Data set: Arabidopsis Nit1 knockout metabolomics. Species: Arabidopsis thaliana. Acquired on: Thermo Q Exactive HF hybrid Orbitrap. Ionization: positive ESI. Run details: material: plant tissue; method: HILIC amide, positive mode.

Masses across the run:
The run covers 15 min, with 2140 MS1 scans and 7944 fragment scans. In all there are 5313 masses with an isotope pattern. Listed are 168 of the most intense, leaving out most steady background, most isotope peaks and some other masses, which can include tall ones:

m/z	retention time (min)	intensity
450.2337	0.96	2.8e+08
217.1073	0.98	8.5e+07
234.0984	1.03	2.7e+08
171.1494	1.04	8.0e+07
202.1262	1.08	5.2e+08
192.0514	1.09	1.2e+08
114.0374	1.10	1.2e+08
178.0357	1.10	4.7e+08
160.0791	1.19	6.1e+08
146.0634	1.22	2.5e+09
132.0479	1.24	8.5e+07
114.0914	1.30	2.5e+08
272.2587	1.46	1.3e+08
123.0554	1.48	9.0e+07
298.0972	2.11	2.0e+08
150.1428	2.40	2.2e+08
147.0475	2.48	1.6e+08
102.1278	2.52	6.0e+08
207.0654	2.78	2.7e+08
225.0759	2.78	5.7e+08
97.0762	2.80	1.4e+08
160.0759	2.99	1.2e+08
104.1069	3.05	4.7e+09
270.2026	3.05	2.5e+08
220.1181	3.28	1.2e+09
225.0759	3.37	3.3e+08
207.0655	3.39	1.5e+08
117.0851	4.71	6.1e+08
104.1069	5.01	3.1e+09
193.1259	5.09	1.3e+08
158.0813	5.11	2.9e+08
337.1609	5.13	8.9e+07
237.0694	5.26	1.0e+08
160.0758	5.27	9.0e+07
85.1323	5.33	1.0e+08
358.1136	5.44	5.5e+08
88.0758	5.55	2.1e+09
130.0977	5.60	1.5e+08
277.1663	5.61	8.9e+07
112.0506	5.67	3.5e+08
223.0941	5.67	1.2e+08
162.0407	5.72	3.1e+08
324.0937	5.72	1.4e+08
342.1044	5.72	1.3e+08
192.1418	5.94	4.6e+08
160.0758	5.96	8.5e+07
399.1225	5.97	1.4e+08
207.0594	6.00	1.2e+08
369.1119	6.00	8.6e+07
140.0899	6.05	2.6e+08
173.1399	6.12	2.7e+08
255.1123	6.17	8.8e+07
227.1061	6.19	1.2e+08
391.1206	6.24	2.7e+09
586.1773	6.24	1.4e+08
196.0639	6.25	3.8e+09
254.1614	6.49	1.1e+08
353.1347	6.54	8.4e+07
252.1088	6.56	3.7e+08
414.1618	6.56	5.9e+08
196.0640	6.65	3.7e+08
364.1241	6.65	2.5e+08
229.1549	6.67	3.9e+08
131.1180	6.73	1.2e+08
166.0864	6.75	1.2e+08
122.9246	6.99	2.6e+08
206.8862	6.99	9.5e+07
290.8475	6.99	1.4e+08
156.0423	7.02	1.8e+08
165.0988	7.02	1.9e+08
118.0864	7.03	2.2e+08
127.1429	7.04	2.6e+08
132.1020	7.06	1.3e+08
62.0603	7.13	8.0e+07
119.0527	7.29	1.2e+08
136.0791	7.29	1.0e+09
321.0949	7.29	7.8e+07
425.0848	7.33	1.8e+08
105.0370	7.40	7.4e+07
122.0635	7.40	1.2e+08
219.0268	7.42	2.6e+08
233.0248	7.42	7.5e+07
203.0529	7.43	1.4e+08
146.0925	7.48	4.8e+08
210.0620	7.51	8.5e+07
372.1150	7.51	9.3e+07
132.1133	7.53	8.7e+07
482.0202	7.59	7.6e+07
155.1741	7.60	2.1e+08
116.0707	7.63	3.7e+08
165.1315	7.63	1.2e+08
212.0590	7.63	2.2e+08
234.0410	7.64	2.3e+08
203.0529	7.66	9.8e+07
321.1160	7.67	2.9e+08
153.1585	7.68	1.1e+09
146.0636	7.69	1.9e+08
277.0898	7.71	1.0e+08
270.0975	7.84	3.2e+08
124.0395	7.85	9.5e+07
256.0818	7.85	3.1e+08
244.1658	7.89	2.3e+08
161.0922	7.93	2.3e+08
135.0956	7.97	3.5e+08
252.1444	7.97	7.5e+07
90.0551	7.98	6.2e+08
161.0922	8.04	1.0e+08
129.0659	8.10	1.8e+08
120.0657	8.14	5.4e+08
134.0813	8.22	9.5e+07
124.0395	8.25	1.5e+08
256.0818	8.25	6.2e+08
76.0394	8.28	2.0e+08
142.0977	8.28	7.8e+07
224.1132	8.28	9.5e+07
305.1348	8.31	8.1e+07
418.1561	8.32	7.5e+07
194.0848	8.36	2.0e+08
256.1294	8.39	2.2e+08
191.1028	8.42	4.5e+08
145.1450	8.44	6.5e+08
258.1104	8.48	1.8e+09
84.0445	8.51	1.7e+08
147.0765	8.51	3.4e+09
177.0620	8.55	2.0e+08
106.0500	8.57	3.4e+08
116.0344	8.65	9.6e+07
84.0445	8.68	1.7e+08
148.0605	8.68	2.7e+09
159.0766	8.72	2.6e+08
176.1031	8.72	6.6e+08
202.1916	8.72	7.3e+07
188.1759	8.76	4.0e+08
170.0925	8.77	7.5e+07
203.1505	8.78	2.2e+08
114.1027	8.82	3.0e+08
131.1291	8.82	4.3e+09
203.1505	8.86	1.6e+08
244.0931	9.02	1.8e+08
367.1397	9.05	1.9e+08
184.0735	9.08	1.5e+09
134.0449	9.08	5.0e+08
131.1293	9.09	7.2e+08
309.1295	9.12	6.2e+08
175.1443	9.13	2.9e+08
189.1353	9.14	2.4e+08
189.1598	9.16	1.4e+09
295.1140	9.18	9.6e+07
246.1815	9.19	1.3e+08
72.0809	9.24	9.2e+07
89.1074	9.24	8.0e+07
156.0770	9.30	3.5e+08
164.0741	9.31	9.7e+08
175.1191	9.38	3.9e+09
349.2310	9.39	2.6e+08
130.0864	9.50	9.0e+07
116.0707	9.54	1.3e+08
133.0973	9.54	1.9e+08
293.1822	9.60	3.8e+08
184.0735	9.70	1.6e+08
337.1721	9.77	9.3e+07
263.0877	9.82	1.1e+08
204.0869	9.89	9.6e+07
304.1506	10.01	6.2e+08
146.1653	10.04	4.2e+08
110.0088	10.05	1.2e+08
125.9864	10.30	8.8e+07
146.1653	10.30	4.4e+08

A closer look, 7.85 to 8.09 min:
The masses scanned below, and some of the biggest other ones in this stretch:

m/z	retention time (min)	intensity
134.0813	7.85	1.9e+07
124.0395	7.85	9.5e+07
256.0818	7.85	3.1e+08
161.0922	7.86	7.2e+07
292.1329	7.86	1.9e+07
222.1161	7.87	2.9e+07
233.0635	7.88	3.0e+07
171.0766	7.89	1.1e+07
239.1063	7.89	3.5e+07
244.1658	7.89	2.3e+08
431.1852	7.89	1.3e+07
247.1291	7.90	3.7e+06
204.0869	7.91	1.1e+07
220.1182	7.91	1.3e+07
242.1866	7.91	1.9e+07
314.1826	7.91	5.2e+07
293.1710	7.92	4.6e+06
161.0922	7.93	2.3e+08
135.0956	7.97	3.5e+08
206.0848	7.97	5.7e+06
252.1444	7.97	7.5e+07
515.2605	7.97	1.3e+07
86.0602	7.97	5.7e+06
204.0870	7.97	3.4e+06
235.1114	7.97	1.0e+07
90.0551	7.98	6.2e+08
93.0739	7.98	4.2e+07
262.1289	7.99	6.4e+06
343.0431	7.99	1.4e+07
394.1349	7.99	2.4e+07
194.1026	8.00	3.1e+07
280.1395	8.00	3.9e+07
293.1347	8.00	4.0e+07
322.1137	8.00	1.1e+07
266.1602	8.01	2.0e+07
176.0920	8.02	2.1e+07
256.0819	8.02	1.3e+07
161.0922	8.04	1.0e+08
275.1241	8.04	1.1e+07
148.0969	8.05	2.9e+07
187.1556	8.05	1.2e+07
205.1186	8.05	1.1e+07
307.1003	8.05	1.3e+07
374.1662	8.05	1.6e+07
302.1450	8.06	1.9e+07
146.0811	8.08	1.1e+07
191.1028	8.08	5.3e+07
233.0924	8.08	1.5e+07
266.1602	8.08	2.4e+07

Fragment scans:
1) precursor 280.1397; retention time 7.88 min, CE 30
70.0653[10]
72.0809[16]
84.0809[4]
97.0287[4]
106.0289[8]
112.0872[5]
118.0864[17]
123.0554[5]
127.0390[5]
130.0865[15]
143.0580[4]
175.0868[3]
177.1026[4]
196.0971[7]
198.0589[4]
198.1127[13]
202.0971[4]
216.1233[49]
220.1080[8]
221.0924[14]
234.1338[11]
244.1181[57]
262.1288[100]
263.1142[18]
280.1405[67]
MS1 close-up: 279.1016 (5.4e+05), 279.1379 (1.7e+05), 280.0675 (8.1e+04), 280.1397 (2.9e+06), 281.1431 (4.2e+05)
Tentative composition C11H22NO7+. This ion alone may not settle the call. Estimated probability 0.87.
Annotated peaks:
  m/z 280.1405 C11H22NO7+ (precursor)
  m/z 262.1288 C11H20NO6+ (H2O lost)
  m/z 244.1181 C11H18NO5+ (2 H2O lost)
  m/z 234.1338 C10H20NO5+ (CH2O2 lost)
  m/z 216.1233 C10H18NO4+ (CH2O2 + H2O lost)
  m/z 198.1127 C10H16NO3+
  m/z 196.0971 C10H14NO3+
  m/z 130.0865 C6H12NO2+ (C5H10O5 lost)
  m/z 127.0390 C6H7O3+
  m/z 118.0864 C5H12NO2+ (C6H10O5 lost)
  m/z 106.0289 C6H4NO+
  m/z 97.0287 C5H5O2+
  m/z 84.0809 C5H10N+ (C6H12O7 lost)
  m/z 72.0809 C4H10N+
  m/z 70.0653 C4H8N+

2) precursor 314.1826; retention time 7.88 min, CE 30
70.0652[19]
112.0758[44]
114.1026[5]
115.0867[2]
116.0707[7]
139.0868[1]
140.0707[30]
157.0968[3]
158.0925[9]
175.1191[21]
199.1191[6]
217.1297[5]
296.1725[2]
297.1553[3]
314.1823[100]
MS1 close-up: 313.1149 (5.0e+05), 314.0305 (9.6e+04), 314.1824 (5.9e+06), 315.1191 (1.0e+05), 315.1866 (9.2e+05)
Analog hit: a known compound | CCC=CC(=O)NC(CCCNC(=N)N)C(=O)O | [M+H]+ | delta +57.0215 | +C2H3NO. Ion C13H24N5O4+, neutral C13H23N5O4. The scaffold is a hypothesis.
Annotated peaks:
  m/z 314.1823 C13H24N5O4+ (precursor)
  m/z 297.1553 C13H21N4O4+ (NH3 lost)
  m/z 296.1725 C13H22N5O3+ (H2O lost)
  m/z 175.1191 C6H15N4O2+ (C7H9NO2 lost)
  m/z 158.0925 C6H12N3O2+ (C7H12N2O2 lost)
  m/z 157.0968 C7H13N2O2+ (C6H11N3O2 lost)
  m/z 140.0707 C7H10NO2+ (C6H14N4O2 lost)
  m/z 139.0868 C7H11N2O+ (C6H13N3O3 lost)
  m/z 116.0707 C5H10NO2+ (C8H14N4O2 lost)
  m/z 115.0867 C5H11N2O+ (C8H13N3O3 lost)
  m/z 114.1026 C5H12N3+
  m/z 112.0758 C6H10NO+
  m/z 70.0652 C4H8N+

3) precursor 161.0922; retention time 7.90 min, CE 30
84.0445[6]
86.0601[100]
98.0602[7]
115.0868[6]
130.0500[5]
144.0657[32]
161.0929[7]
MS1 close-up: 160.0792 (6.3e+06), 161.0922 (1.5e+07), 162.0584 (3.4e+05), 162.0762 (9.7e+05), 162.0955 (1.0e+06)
Ion C6H13N2O3+, likely [M+H]+ of C6H12N2O3; structure open. Estimated probability 0.99.
Annotated peaks:
  m/z 161.0929 C6H13N2O3+ (precursor)
  m/z 144.0657 C6H10NO3+ (NH3 lost)
  m/z 130.0500 C5H8NO3+ (CH5N lost)
  m/z 115.0868 C5H11N2O+ (CH2O2 lost)
  m/z 98.0602 C5H8NO+ (CH5NO2 lost)
  m/z 86.0601 C4H8NO+ (C2H5NO2 lost)
  m/z 84.0445 C4H6NO+ (C2H7NO2 lost)
Chance of each structure for C6H12N2O3 [M+H]+:
  2-[(4-amino-4-oxobutyl)amino]acetic acid, NC(=O)CCCNCC(=O)O (13%)
  none of these (87%)

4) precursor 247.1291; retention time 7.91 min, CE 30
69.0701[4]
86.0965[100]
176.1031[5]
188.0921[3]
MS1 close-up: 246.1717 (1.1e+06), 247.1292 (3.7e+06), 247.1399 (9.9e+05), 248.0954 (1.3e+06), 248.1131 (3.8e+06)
Ion C10H19N2O5+, likely [M+H]+ of C10H18N2O5; structure open. Estimated probability 0.99. Likely class: Carboxylic acids and derivatives.
Annotated peaks:
  m/z 86.0965 C5H12N+ (C5H7NO5 lost)
Chance of each structure for C10H18N2O5 [M+H]+:
  Ile-Asp, CCC(C)C(N)C(=O)NC(CC(=O)O)C(=O)O (46%)
  Leu-Asp, CC(C)CC(N)C(=O)NC(CC(=O)O)C(=O)O (6%)
  none of these (48%)

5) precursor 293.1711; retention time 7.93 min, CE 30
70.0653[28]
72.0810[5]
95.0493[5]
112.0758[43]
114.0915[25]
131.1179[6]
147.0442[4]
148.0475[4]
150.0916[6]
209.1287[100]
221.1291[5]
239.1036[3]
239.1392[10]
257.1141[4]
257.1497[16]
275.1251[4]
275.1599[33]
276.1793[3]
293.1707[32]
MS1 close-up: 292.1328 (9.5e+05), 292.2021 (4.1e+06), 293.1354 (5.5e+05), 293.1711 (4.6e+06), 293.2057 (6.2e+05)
Ion C12H25N2O6+, likely [M+H]+ of C12H24N2O6; structure open. Estimated probability 0.97. Likely class: Organooxygen compounds.
Annotated peaks:
  m/z 293.1707 C12H25N2O6+ (precursor)
  m/z 275.1599 C12H23N2O5+ (H2O lost)
  m/z 257.1497 C12H21N2O4+ (2 H2O lost)
  m/z 239.1392 C12H19N2O3+ (3 H2O lost)
  m/z 221.1291 C12H17N2O2+
  m/z 209.1287 C11H17N2O2+
  m/z 150.0916 C9H12NO+
  m/z 147.0442 C9H7O2+
  m/z 131.1179 C6H15N2O+ (C6H10O5 lost)
  m/z 114.0915 C6H12NO+ (C6H13NO5 lost)
  m/z 112.0758 C6H10NO+ (C6H15NO5 lost)
  m/z 95.0493 C6H7O+
  m/z 72.0810 C4H10N+
  m/z 70.0653 C4H8N+
Chance of each structure for C12H24N2O6 [M+H]+:
  CC(=O)NCCCCNCC(=O)C(O)C(O)C(O)CO (in silico) (16%)
  none of these (84%)

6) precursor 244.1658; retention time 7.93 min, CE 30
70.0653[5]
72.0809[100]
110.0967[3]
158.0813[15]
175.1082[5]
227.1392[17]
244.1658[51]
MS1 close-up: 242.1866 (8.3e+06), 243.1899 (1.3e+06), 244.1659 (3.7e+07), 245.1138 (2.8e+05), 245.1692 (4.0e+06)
Tentative composition C11H22N3O3+. Estimated probability 0.89.
Annotated peaks:
  m/z 244.1658 C11H22N3O3+ (precursor)
  m/z 227.1392 C11H19N2O3+ (NH3 lost)
  m/z 175.1082 C7H15N2O3+ (C4H7N lost)
  m/z 158.0813 C7H12NO3+ (C4H10N2 lost)
  m/z 72.0809 C4H10N+ (C7H12N2O3 lost)
  m/z 70.0653 C4H8N+ (C7H14N2O3 lost)

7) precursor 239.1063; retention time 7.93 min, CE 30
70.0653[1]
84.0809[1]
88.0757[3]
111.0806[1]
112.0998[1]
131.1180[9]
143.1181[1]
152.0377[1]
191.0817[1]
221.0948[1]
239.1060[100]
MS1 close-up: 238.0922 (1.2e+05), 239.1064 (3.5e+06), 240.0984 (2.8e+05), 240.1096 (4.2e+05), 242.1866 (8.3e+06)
[M+H]+ of C8H18N2O4S. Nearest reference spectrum 4-(2-Hydroxyethyl)-1-piperazineethanesulfonic acid, [O-]S(=O)(=O)CCN1CC[NH+](CCO)CC1; the fit is partial, so an isomer is as likely.
Annotated peaks:
  m/z 239.1060 C8H19N2O4S+ (precursor)
  m/z 221.0948 C8H17N2O3S+ (H2O lost)
  m/z 152.0377 C4H10NO3S+ (C4H9NO lost)
  m/z 143.1181 C7H15N2O+ (CH4O3S lost)
  m/z 131.1180 C6H15N2O+ (C2H4O3S lost)
  m/z 88.0757 C4H10NO+ (C4H9NO3S lost)
  m/z 84.0809 C5H10N+ (C3H9NO4S lost)
  m/z 70.0653 C4H8N+ (C4H11NO4S lost)

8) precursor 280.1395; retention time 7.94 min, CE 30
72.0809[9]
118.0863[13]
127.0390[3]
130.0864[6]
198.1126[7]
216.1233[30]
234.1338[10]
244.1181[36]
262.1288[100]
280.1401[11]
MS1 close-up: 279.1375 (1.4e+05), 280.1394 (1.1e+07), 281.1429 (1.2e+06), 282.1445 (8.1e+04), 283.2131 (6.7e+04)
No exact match. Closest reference: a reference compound, CC(C)CC(NC(C=O)C(O)C(O)C(O)CO)C(=O)O ([M+H]+ 294.1547), shifted by -14.0157 (-CH2). Likely C11H21NO7, observed as [M+H]+. Probably one CH2 fewer (demethylated form or lower homolog); the site is not known. The formula is firmer than the structure.
Annotated peaks:
  m/z 280.1401 C11H22NO7+ (precursor)
  m/z 262.1288 C11H20NO6+ (H2O lost)
  m/z 244.1181 C11H18NO5+ (2 H2O lost)
  m/z 234.1338 C10H20NO5+ (CH2O2 lost)
  m/z 216.1233 C10H18NO4+ (CH2O2 + H2O lost)
  m/z 198.1126 C10H16NO3+
  m/z 127.0390 C6H7O3+
  m/z 118.0863 C5H12NO2+ (C6H10O5 lost)
  m/z 72.0809 C4H10N+

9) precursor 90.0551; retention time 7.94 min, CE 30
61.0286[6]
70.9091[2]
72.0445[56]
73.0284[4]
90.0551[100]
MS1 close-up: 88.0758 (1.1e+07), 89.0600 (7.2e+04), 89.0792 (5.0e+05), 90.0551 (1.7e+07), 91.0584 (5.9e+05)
Ion C3H8NO2+, likely [M+H]+ of C3H7NO2; structure open. Estimated probability 0.99.
Annotated peaks:
  m/z 90.0551 C3H8NO2+ (precursor)
  m/z 73.0284 C3H5O2+ (NH3 lost)
  m/z 72.0445 C3H6NO+ (H2O lost)
  m/z 61.0286 C2H5O2+ (CH3N lost)
Chance of each structure for C3H7NO2 [M+H]+:
  beta-Alanine, NCCC(=O)O (12%)
  none of these (88%)

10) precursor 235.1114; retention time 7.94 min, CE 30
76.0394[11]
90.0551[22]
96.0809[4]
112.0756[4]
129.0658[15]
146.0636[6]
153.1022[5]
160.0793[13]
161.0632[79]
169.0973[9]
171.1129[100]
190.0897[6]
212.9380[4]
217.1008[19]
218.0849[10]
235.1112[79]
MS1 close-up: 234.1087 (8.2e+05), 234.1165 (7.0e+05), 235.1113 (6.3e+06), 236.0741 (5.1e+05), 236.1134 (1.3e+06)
Ion C9H19N2O3S+, likely [M+H]+ of C9H18N2O3S; structure open. Estimated probability 0.95. Likely class: Carboxylic acids and derivatives.
Annotated peaks:
  m/z 235.1112 C9H19N2O3S+ (precursor)
  m/z 218.0849 C9H16NO3S+ (NH3 lost)
  m/z 217.1008 C9H17N2O2S+ (H2O lost)
  m/z 190.0897 C8H16NO2S+ (CH3NO lost)
  m/z 171.1129 C8H15N2O2+ (CH4OS lost)
  m/z 169.0973 C8H13N2O2+
  m/z 161.0632 C7H13O2S+ (C2H6N2O lost)
  m/z 160.0793 C7H14NOS+ (C2H5NO2 lost)
  m/z 153.1022 C8H13N2O+
  m/z 146.0636 C6H12NOS+ (C3H7NO2 lost)
  m/z 129.0658 C5H9N2O2+ (C4H10OS lost)
  m/z 112.0756 C6H10NO+ (C3H9NO2S lost)
  m/z 90.0551 C3H8NO2+ (C6H11NOS lost)
  m/z 76.0394 C2H6NO2+ (C7H13NOS lost)

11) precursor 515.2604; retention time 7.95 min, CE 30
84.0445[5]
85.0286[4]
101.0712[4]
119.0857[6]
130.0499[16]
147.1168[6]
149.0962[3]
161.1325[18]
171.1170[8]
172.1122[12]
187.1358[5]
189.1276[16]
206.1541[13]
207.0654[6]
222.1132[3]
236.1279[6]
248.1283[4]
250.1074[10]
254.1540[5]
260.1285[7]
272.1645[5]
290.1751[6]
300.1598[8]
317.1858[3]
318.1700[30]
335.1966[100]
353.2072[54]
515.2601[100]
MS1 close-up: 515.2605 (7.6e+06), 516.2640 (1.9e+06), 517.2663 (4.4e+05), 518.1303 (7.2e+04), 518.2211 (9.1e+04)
Tentative composition C24H39N2O10+. Estimated probability 0.59.
Annotated peaks:
  m/z 515.2601 C24H39N2O10+ (precursor)
  m/z 353.2072 C18H29N2O5+ (C6H10O5 lost)
  m/z 335.1966 C18H27N2O4+ (C6H12O6 lost)
  m/z 318.1700 C18H24NO4+ (C6H15NO6 lost)
  m/z 290.1751 C17H24NO3+
  m/z 272.1645 C17H22NO2+
  m/z 260.1285 C15H18NO3+
  m/z 254.1540 C17H20NO+
  m/z 250.1074 C13H16NO4+
  m/z 236.1279 C13H18NO3+
  m/z 207.0654 C11H11O4+
  m/z 206.1541 C13H20NO+
  m/z 189.1276 C13H17O+
  m/z 172.1122 C12H14N+
  m/z 171.1170 C13H15+
  m/z 161.1325 C12H17+
  m/z 147.1168 C11H15+
  m/z 130.0499 C5H8NO3+
  m/z 119.0857 C9H11+
  m/z 85.0286 C4H5O2+
  m/z 84.0445 C4H6NO+

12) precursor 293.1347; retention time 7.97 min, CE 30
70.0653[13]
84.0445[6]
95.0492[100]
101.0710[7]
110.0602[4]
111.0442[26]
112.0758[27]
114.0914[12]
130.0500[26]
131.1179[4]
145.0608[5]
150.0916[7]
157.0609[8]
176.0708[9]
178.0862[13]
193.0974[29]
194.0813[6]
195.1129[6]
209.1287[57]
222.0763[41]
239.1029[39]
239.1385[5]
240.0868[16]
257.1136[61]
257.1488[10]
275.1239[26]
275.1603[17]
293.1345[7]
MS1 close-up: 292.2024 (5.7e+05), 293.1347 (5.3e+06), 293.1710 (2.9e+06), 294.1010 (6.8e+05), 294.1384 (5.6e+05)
Ion C11H21N2O7+, likely [M+H]+ of C11H20N2O7; structure open. Estimated probability 0.96.
Annotated peaks:
  m/z 293.1345 C11H21N2O7+ (precursor)
  m/z 275.1239 C11H19N2O6+ (H2O lost)
  m/z 257.1136 C11H17N2O5+ (2 H2O lost)
  m/z 240.0868 C11H14NO5+ (2 H2O + NH3 lost)
  m/z 239.1029 C11H15N2O4+ (3 H2O lost)
  m/z 222.0763 C11H12NO4+
  m/z 195.1129 C10H15N2O2+
  m/z 194.0813 C10H12NO3+
  m/z 193.0974 C10H13N2O2+
  m/z 178.0862 C10H12NO2+
  m/z 176.0708 C10H10NO2+
  m/z 157.0609 C6H9N2O3+ (C5H12O4 lost)
  m/z 150.0916 C9H12NO+
  m/z 145.0608 C5H9N2O3+ (C6H12O4 lost)
  m/z 131.1179 C6H15N2O+ (C5H6O6 lost)
  m/z 130.0500 C5H8NO3+ (C6H13NO4 lost)
  m/z 114.0914 C6H12NO+ (C5H9NO6 lost)
  m/z 112.0758 C6H10NO+ (C5H11NO6 lost)
  m/z 111.0442 C6H7O2+ (C5H14N2O5 lost)
  m/z 110.0602 C6H8NO+ (C5H13NO6 lost)
  m/z 101.0710 C4H9N2O+ (C7H12O6 lost)
  m/z 95.0492 C6H7O+ (C5H14N2O6 lost)
  m/z 84.0445 C4H6NO+
  m/z 70.0653 C4H8N+

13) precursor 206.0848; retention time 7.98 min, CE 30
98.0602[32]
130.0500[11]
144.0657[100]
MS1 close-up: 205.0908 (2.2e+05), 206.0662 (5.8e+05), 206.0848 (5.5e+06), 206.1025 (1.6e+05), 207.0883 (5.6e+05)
Composition C8H16NO3S+; not identified further. Estimated probability 1.00.
Annotated peaks:
  m/z 144.0657 C6H10NO3+ (C2H6S lost)
  m/z 130.0500 C5H8NO3+ (C3H8S lost)
  m/z 98.0602 C5H8NO+ (C3H8O2S lost)

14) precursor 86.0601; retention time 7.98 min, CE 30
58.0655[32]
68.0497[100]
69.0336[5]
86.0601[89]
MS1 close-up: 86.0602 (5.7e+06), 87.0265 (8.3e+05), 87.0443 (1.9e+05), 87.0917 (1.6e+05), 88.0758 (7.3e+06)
Ion C4H8NO+, likely [M+H]+ of C4H7NO; structure open. Estimated probability 0.97.
Annotated peaks:
  m/z 86.0601 C4H8NO+ (precursor)
  m/z 69.0336 C4H5O+ (NH3 lost)
  m/z 68.0497 C4H6N+ (H2O lost)
  m/z 58.0655 C3H8N+ (CO lost)

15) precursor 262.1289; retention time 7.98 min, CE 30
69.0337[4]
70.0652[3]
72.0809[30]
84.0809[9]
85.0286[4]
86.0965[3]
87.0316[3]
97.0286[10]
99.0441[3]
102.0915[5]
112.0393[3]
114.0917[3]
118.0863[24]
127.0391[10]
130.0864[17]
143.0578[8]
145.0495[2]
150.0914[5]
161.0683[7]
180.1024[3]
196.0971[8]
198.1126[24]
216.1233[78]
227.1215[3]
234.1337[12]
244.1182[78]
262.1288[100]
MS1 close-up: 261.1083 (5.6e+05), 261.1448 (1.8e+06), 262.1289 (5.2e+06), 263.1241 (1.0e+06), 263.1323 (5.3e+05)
Comes out with scan 8, and the two masses fit one molecule, C11H21NO7, as [M+H]+ there and [M+H-H2O]+ here. The ion is then C11H20NO6+.
Annotated peaks:
  m/z 262.1288 C11H20NO6+ (precursor)
  m/z 244.1182 C11H18NO5+ (H2O lost)
  m/z 234.1337 C10H20NO5+ (CO lost)
  m/z 216.1233 C10H18NO4+ (CH2O2 lost)
  m/z 198.1126 C10H16NO3+ (CH2O2 + H2O lost)
  m/z 196.0971 C10H14NO3+
  m/z 150.0914 C9H12NO+
  m/z 130.0864 C6H12NO2+ (C5H8O4 lost)
  m/z 127.0391 C6H7O3+ (C5H13NO3 lost)
  m/z 118.0863 C5H12NO2+ (C6H8O4 lost)
  m/z 114.0917 C6H12NO+ (C5H8O5 lost)
  m/z 112.0393 C5H6NO2+ (C6H14O4 lost)
  m/z 102.0915 C5H12NO+ (C6H8O5 lost)
  m/z 97.0286 C5H5O2+ (C6H15NO4 lost)
  m/z 85.0286 C4H5O2+ (C7H15NO4 lost)
  m/z 84.0809 C5H10N+ (C6H10O6 lost)
  m/z 72.0809 C4H10N+ (C7H10O6 lost)
  m/z 69.0337 C4H5O+ (C7H15NO5 lost)

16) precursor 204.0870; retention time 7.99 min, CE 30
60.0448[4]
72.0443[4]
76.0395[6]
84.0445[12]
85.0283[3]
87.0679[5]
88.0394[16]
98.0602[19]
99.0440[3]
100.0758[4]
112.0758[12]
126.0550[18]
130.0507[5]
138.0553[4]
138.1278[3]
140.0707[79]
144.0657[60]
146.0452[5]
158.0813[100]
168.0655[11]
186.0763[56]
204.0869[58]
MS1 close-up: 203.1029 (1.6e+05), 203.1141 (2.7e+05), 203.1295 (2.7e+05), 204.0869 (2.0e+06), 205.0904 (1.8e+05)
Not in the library, but it fragments like a known compound (CC(O)CNC(CC(=O)O)C(=O)O) offset by +12.0000 = +C. Likely C8H13NO5, observed as [M+H]+. The scaffold is a hypothesis.
Annotated peaks:
  m/z 204.0869 C8H14NO5+ (precursor)
  m/z 186.0763 C8H12NO4+ (H2O lost)
  m/z 168.0655 C8H10NO3+ (2 H2O lost)
  m/z 158.0813 C7H12NO3+ (CH2O2 lost)
  m/z 144.0657 C6H10NO3+ (C2H4O2 lost)
  m/z 140.0707 C7H10NO2+ (CH2O2 + H2O lost)
  m/z 138.0553 C7H8NO2+
  m/z 126.0550 C6H8NO2+ (C2H6O3 lost)
  m/z 98.0602 C5H8NO+ (C3H6O4 lost)
  m/z 88.0394 C3H6NO2+ (C5H8O3 lost)

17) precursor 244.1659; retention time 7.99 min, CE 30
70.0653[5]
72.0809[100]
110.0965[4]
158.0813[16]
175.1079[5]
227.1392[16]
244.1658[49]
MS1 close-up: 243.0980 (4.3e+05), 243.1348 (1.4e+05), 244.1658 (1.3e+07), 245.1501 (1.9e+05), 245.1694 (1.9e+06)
Ion C11H22N3O3+, likely [M+H]+ of C11H21N3O3; structure open. Estimated probability 0.74.
Annotated peaks:
  m/z 244.1658 C11H22N3O3+ (precursor)
  m/z 227.1392 C11H19N2O3+ (NH3 lost)
  m/z 175.1079 C7H15N2O3+ (C4H7N lost)
  m/z 158.0813 C7H12NO3+ (C4H10N2 lost)
  m/z 72.0809 C4H10N+ (C7H12N2O3 lost)
  m/z 70.0653 C4H8N+ (C7H14N2O3 lost)

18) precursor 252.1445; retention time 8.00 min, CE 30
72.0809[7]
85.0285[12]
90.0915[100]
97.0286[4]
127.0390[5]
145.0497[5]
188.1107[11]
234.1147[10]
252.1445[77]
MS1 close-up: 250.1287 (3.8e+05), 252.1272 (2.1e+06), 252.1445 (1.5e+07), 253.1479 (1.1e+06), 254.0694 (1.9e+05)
Composition C10H22NO6+; not identified further. Estimated probability 1.00.
Annotated peaks:
  m/z 252.1445 C10H22NO6+ (precursor)
  m/z 127.0390 C6H7O3+
  m/z 90.0915 C4H12NO+ (C6H10O5 lost)
  m/z 85.0285 C4H5O2+
  m/z 72.0809 C4H10N+ (C6H12O6 lost)

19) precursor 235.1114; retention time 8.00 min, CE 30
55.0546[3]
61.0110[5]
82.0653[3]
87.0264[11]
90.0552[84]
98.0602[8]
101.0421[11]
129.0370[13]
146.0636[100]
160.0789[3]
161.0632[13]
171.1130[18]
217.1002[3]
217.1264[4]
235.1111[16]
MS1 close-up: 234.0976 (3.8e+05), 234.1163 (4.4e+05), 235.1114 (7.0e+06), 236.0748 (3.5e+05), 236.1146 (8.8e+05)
Ion C9H19N2O3S+, likely [M+H]+ of C9H18N2O3S; structure open. Estimated probability 0.95. Likely class: Carboxylic acids and derivatives.
Annotated peaks:
  m/z 235.1111 C9H19N2O3S+ (precursor)
  m/z 171.1130 C8H15N2O2+ (CH4OS lost)
  m/z 161.0632 C7H13O2S+ (C2H6N2O lost)
  m/z 146.0636 C6H12NOS+ (C3H7NO2 lost)
  m/z 129.0370 C6H9OS+ (C3H10N2O2 lost)
  m/z 101.0421 C5H9S+ (C4H10N2O3 lost)
  m/z 98.0602 C5H8NO+ (C4H11NO2S lost)
  m/z 90.0552 C3H8NO2+ (C6H11NOS lost)
  m/z 87.0264 C4H7S+ (C5H12N2O3 lost)
  m/z 61.0110 C2H5S+ (C7H14N2O3 lost)

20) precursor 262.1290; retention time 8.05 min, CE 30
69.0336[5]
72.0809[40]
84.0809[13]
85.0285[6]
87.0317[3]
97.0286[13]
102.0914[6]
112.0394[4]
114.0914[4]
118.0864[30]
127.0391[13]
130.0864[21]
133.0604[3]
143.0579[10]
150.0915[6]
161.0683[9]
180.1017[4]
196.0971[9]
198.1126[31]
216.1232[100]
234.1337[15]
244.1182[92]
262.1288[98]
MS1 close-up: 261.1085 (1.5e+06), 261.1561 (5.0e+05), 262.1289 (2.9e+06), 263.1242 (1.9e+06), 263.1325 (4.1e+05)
Appears at about the same time as scan 8, and the two masses fit one molecule, C11H21NO7, as [M+H]+ there and [M+H-H2O]+ here. That would make the ion C11H20NO6+.
Annotated peaks:
  m/z 262.1288 C11H20NO6+ (precursor)
  m/z 244.1182 C11H18NO5+ (H2O lost)
  m/z 234.1337 C10H20NO5+ (CO lost)
  m/z 216.1232 C10H18NO4+ (CH2O2 lost)
  m/z 198.1126 C10H16NO3+ (CH2O2 + H2O lost)
  m/z 196.0971 C10H14NO3+
  m/z 150.0915 C9H12NO+
  m/z 130.0864 C6H12NO2+ (C5H8O4 lost)
  m/z 127.0391 C6H7O3+ (C5H13NO3 lost)
  m/z 118.0864 C5H12NO2+ (C6H8O4 lost)
  m/z 114.0914 C6H12NO+ (C5H8O5 lost)
  m/z 102.0914 C5H12NO+ (C6H8O5 lost)
  m/z 97.0286 C5H5O2+ (C6H15NO4 lost)
  m/z 85.0285 C4H5O2+ (C7H15NO4 lost)
  m/z 84.0809 C5H10N+ (C6H10O6 lost)
  m/z 72.0809 C4H10N+ (C7H10O6 lost)
  m/z 69.0336 C4H5O+ (C7H15NO5 lost)

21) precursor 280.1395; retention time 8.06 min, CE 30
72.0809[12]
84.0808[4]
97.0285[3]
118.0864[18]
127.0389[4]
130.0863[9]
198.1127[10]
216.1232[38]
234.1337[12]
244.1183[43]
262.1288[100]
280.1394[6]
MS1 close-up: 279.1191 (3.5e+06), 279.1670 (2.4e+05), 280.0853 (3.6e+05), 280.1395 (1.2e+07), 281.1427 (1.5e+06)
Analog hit: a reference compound | CC(C)CC(NC(C=O)C(O)C(O)C(O)CO)C(=O)O | [M+H]+ | delta -14.0157 | -CH2. Ion C11H22NO7+, neutral C11H21NO7. Suggests one CH2 fewer (demethylated form or lower homolog). The link is tentative.
Annotated peaks:
  m/z 280.1394 C11H22NO7+ (precursor)
  m/z 262.1288 C11H20NO6+ (H2O lost)
  m/z 244.1183 C11H18NO5+ (2 H2O lost)
  m/z 234.1337 C10H20NO5+ (CH2O2 lost)
  m/z 216.1232 C10H18NO4+ (CH2O2 + H2O lost)
  m/z 198.1127 C10H16NO3+
  m/z 127.0389 C6H7O3+
  m/z 118.0864 C5H12NO2+ (C6H10O5 lost)
  m/z 97.0285 C5H5O2+
  m/z 72.0809 C4H10N+

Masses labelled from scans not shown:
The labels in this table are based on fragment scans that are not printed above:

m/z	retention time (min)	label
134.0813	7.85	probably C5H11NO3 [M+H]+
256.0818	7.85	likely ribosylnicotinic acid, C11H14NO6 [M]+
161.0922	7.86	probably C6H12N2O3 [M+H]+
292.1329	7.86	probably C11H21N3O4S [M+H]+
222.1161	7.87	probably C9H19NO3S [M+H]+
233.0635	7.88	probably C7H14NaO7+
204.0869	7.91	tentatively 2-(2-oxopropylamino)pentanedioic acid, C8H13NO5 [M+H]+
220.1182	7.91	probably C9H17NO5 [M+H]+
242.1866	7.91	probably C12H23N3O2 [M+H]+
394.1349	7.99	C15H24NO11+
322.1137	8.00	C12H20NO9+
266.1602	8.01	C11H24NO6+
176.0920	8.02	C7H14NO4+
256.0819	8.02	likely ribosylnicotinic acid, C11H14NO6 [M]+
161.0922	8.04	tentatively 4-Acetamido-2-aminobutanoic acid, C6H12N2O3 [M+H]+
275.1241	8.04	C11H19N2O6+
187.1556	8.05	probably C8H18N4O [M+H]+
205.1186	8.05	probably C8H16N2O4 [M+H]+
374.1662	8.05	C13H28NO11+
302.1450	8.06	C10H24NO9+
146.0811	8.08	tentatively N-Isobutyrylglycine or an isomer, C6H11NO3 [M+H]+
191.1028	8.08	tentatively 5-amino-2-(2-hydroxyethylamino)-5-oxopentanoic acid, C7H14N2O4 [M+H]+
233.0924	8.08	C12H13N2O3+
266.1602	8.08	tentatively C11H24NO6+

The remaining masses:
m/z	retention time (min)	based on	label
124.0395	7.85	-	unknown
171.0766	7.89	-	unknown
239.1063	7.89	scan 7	tentatively 4-(2-Hydroxyethyl)-1-piperazineethanesulfonic acid or an isomer, C8H18N2O4S [M+H]+, usually a lab contaminant
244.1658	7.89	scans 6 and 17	probably C11H21N3O3 [M+H]+
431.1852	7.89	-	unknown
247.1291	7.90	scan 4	probably C10H18N2O5 [M+H]+
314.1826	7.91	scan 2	probably C13H23N5O4 [M+H]+
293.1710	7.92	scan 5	probably C12H24N2O6 [M+H]+
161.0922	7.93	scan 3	probably C6H12N2O3 [M+H]+
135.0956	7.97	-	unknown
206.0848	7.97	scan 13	C8H16NO3S+
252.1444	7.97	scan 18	C10H22NO6+
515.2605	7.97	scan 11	tentatively C24H39N2O10+
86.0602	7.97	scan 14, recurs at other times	probably C4H7NO [M+H]+ (perhaps background, or a peak's tail)
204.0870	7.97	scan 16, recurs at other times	probably C8H13NO5 [M+H]+ (perhaps background, or a peak's tail)
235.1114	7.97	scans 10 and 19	probably C9H18N2O3S [M+H]+
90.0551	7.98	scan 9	probably C3H7NO2 [M+H]+
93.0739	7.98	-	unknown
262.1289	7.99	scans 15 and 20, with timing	probably [M+H-H2O]+ of the molecule that gives 280.1395 (C11H21NO7)
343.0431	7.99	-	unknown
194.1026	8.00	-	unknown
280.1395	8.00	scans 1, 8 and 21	probably C11H21NO7 [M+H]+
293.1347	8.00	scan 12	probably C11H20N2O7 [M+H]+
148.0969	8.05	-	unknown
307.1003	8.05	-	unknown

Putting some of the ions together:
- At 8.00 min, 2 masses probably come from one molecule, C11H21NO7: 280.1395 [M+H]+ and 262.1289 [M+H-H2O]+.